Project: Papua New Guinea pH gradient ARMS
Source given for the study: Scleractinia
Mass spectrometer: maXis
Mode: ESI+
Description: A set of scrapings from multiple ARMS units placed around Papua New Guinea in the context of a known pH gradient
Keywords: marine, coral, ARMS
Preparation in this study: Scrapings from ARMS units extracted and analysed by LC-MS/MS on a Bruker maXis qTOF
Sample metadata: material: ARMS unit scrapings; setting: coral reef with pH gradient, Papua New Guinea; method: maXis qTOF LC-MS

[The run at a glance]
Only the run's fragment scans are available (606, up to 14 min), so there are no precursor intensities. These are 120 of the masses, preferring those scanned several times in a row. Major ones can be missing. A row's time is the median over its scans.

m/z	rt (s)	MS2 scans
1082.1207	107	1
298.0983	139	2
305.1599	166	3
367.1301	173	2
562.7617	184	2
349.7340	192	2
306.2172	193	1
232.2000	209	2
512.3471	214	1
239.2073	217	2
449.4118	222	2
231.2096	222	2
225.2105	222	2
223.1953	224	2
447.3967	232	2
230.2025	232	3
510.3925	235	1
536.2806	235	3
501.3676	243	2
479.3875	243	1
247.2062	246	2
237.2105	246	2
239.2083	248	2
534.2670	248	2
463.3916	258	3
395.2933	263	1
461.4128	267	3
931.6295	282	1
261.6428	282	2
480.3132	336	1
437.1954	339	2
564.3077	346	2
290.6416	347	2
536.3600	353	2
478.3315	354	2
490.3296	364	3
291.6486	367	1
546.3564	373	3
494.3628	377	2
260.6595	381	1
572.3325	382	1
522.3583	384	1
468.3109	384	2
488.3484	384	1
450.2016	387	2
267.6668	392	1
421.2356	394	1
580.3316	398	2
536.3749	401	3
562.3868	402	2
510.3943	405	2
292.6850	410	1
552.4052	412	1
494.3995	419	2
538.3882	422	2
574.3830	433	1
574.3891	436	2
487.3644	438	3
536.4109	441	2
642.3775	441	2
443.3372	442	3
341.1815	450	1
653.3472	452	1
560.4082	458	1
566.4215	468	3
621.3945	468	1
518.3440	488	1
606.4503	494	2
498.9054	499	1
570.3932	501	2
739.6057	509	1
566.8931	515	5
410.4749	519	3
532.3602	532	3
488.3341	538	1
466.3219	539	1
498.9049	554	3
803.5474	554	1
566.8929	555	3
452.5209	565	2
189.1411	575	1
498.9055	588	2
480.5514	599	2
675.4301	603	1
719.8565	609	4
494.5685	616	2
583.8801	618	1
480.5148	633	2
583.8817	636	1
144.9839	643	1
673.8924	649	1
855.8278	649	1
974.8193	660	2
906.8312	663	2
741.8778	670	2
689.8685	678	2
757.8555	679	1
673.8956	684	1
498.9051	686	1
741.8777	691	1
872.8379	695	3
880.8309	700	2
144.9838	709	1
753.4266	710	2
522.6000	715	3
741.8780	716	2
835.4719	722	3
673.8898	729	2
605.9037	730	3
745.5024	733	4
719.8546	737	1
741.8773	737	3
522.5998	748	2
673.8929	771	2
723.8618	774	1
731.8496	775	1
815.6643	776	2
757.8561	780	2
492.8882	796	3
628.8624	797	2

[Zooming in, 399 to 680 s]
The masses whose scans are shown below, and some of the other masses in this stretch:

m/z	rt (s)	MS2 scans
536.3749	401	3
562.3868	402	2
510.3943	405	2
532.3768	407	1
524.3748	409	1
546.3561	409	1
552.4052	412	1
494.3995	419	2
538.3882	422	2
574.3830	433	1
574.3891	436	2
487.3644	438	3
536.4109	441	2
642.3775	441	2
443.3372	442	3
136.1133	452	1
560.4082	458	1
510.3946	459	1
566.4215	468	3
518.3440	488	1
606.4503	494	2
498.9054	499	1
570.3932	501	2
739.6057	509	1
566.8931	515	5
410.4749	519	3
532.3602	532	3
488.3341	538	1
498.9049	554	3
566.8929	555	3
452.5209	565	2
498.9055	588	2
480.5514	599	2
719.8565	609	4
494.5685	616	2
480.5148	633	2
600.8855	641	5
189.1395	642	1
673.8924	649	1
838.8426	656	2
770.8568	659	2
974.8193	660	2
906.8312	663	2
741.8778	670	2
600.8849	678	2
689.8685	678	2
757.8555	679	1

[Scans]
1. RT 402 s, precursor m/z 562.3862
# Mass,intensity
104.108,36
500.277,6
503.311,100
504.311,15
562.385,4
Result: Likely formula C27H58NO7P ([M+Na]+, ion C27H58NNaO7P+). Confidence 0.85. Likely class: Glycerophospholipids. Another ion of the same compound would help confirm this.
Fragment ions: 104.108 C5H14NO+ | 503.311 C24H49NaO7P+ (C3H9N lost) | 562.385 precursor

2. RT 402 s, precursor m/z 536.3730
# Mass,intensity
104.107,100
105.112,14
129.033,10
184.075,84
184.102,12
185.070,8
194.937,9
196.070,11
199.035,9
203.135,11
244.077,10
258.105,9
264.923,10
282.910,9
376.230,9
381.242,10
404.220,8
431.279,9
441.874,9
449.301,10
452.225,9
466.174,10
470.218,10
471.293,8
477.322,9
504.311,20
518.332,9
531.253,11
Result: Likely the lipid LPC 19:1 (C27H54NO7P, [M+H]+). Confidence 0.74.
Fragment ions: 104.107 C5H14NO+ | 129.033 C9H5O+ | 184.075 C12H10NO+ | 199.035 C5H12O6P+ | 381.242 C18H38O6P+ | 449.301 C23H46O6P+ (C4H9NO lost)

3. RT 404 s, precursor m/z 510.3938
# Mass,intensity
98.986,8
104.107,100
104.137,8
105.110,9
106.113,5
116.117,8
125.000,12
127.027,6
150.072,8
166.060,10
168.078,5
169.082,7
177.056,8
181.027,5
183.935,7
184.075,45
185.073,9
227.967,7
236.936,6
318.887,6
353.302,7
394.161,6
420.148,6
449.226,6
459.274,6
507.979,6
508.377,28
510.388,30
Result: The ion is C26H57NO6P+. Confidence 0.97.
Fragment ions: 98.986 H4O4P+ | 104.107 C5H14NO+ | 125.000 C2H6O4P+ | 168.078 C5H15NO3P+ | 510.388 precursor

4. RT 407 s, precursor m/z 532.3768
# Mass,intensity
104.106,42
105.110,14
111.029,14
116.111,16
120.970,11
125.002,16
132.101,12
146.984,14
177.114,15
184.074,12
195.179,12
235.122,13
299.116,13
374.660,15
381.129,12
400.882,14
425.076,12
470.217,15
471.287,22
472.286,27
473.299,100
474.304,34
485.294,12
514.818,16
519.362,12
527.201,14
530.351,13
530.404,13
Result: Ion formula probably C26H56NNaO6P+. Confidence 0.54. Likely class: Glycerophospholipids.
Possible structures for C26H56NO6P [M+Na]+ (probability): 1-O-Hexadecyl-2-O-ethyl-glycero-3-phosphocholine, CCCCCCCCCCCCCCCCOCC(COP(=O)([O-])OCC[N+](C)(C)C)OCC, p=13% | CCCCCCCCCCCCCCCCOCC(COC)COP(=O)([O-])OCC[N+](C)(C)C, p=3% | not listed, p=84%
Fragment ions: 104.106 C5H14NO+ | 132.101 C6H14NO2+ | 146.984 C4H4O4P+ | 473.299 C23H47NaO6P+ (C3H9N lost)

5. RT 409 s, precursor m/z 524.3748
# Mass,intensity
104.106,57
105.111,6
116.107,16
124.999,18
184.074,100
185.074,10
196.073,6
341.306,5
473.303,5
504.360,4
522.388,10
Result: The ion is C26H55NO7P+. Confidence 1.00. Likely class: Glycerophospholipids.
Fragment ions: 104.106 C5H14NO+ | 116.107 C6H14NO+ | 124.999 C2H6O4P+ | 341.306 C21H41O3+

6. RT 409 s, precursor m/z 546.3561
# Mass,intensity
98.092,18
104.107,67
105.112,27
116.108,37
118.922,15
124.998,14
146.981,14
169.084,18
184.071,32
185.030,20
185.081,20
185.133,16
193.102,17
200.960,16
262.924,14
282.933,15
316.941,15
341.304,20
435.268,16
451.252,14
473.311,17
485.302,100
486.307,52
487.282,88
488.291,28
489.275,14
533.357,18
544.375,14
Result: Ion formula probably C26H54NNaO7P+. A better scan would help confirm this. Confidence 0.82.
Fragment ions: 104.107 C5H14NO+ | 116.108 C6H14NO+ | 146.981 C2H5NaO4P+ | 185.081 C9H13O4+ | 185.133 C14H17+ | 193.102 C15H13+ | 341.304 C21H41O3+ | 485.302 C24H47NaO6P+ (C2H7NO lost) | 487.282 C23H45NaO7P+ (C3H9N lost)

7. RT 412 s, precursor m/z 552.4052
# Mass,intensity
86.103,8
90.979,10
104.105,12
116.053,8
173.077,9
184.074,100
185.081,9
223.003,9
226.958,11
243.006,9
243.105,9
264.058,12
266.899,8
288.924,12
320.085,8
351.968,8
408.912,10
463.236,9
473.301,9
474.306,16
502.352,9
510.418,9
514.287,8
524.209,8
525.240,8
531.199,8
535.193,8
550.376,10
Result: A weak lead: PC O-20:0, C28H58NO7P, [M+H]+. Confidence 0.57.
Fragment ions: 104.105 C5H14NO+ | 185.081 C9H13O4+

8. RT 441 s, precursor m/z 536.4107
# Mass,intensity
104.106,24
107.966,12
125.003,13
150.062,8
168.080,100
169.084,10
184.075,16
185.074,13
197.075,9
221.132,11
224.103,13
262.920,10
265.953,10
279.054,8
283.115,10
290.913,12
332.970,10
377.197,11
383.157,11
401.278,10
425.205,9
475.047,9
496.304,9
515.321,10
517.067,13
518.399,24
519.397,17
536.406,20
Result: Ion formula probably C28H59NO6P+. Confidence 0.80.
Fragment ions: 104.106 C5H14NO+ | 224.103 C8H19NO4P+ | 518.399 C28H57NO5P+ (H2O lost) | 536.406 precursor

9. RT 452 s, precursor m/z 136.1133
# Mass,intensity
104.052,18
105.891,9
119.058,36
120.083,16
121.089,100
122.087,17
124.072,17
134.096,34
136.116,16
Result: Ion formula probably C9H14N+. A better scan would help confirm this.

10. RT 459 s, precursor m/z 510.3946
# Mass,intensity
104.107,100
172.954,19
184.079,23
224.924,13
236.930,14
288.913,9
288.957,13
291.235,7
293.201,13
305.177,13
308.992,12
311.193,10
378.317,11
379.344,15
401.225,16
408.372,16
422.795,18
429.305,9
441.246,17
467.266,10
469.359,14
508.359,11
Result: Ion formula probably C26H57NO6P+. A better scan would help confirm this. Some main peaks are unassigned, so the spectrum may be mixed.

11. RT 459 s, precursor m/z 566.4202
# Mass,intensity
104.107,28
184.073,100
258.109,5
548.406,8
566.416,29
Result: Likely the lipid LPC 21:0 (C29H60NO7P, [M+H]+). Confidence 0.79.
Fragment ions: 104.107 C5H14NO+ | 258.109 C8H21NO6P+ | 548.406 C29H59NO6P+ (H2O lost) | 566.416 precursor

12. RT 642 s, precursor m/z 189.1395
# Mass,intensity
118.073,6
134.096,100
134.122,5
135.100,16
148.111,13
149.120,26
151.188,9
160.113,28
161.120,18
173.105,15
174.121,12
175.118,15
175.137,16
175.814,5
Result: The ion is C12H17N2+. Confidence 1.00.
Fragment ions: 134.096 C9H12N+ (C3H5N lost) | 148.111 C10H14N+ (C2H3N lost) | 160.113 C11H14N+ (CH3N lost) | 173.105 C11H13N2+ (CH4 lost)

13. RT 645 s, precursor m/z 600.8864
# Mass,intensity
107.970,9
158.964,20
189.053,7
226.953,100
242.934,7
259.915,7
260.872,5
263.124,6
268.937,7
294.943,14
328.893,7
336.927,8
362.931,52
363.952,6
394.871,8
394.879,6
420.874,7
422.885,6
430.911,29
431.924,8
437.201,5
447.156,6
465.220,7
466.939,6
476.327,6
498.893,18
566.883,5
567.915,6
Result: Reads as inorganic or metal-containing ion. A better scan would help confirm this. Confidence 0.63.

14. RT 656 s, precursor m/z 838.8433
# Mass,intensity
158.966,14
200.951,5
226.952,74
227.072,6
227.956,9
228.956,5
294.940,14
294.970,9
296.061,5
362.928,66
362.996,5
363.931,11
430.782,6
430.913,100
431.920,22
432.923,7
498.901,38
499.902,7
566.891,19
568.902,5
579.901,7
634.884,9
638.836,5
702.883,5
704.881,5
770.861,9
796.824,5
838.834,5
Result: Reads as salt cluster ion. Confidence 0.71.

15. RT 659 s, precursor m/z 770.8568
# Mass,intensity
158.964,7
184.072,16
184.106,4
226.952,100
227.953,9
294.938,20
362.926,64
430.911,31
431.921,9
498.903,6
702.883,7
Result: Likely salt cluster ion: C11H7O18F6Na10+. A better scan would help confirm this. Confidence 0.88.

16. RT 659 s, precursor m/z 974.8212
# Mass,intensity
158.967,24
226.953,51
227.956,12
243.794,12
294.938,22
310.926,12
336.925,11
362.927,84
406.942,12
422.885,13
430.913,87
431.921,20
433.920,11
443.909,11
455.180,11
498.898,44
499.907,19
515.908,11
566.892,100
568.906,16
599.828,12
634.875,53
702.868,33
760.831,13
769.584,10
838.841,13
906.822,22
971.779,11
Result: Ion formula probably C63H108NO6+. Some main peaks are unassigned, so the spectrum may be mixed.

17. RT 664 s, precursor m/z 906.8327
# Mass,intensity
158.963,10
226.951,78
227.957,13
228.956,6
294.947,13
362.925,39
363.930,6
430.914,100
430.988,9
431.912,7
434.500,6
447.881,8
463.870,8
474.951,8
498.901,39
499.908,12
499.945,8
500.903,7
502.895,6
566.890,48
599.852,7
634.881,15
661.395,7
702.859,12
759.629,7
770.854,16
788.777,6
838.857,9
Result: Likely salt cluster ion: C13H13O26Na14+. Confidence 0.64.

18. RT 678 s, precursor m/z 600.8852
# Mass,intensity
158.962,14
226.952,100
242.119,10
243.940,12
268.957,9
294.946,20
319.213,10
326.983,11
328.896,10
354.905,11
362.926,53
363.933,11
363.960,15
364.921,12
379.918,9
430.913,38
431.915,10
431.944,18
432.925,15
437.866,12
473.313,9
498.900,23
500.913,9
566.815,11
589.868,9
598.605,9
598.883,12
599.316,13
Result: Reads as inorganic or metal-containing ion. A better scan would help confirm this. Confidence 0.78.

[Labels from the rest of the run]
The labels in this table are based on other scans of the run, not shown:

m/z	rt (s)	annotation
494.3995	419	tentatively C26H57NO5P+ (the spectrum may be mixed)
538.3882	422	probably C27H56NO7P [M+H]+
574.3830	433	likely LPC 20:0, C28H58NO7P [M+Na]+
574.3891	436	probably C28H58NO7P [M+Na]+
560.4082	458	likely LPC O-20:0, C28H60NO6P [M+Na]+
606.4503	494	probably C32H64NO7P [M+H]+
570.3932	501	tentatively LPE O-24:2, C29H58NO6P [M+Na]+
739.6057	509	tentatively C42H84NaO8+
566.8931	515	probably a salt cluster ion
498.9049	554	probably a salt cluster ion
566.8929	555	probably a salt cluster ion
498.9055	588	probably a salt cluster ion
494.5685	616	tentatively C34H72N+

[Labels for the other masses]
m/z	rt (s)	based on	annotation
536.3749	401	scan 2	likely LPC 19:1, C27H54NO7P [M+H]+
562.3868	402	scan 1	probably C27H58NO7P [M+Na]+
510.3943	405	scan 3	C26H57NO6P+
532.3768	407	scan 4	tentatively C26H56NNaO6P+
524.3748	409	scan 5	C26H55NO7P+
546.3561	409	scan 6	tentatively C26H54NNaO7P+
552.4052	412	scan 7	tentatively PC O-20:0, C28H58NO7P [M+H]+
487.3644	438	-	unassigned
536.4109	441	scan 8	tentatively C28H59NO6P+
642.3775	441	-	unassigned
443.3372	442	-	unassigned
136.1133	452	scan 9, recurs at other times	tentatively C9H14N+ (perhaps background, or a peak's tail)
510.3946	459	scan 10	tentatively C26H57NO6P+ (the spectrum may be mixed)
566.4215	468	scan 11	likely LPC 21:0, C29H60NO7P [M+H]+
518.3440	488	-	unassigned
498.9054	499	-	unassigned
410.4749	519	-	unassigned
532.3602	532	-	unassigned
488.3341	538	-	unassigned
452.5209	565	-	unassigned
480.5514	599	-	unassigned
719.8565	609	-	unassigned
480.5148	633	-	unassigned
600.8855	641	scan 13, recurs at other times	probably an inorganic or metal-containing ion (perhaps background, or a peak's tail)
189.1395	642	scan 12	C12H17N2+
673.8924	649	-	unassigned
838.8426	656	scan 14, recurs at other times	probably a salt cluster ion (perhaps background, or a peak's tail)
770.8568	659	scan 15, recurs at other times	probably a salt cluster ion (perhaps background, or a peak's tail)
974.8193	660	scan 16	tentatively C63H108NO6+ (the spectrum may be mixed)
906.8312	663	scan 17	probably a salt cluster ion
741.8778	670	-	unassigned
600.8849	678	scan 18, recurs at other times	probably an inorganic or metal-containing ion (perhaps background, or a peak's tail)
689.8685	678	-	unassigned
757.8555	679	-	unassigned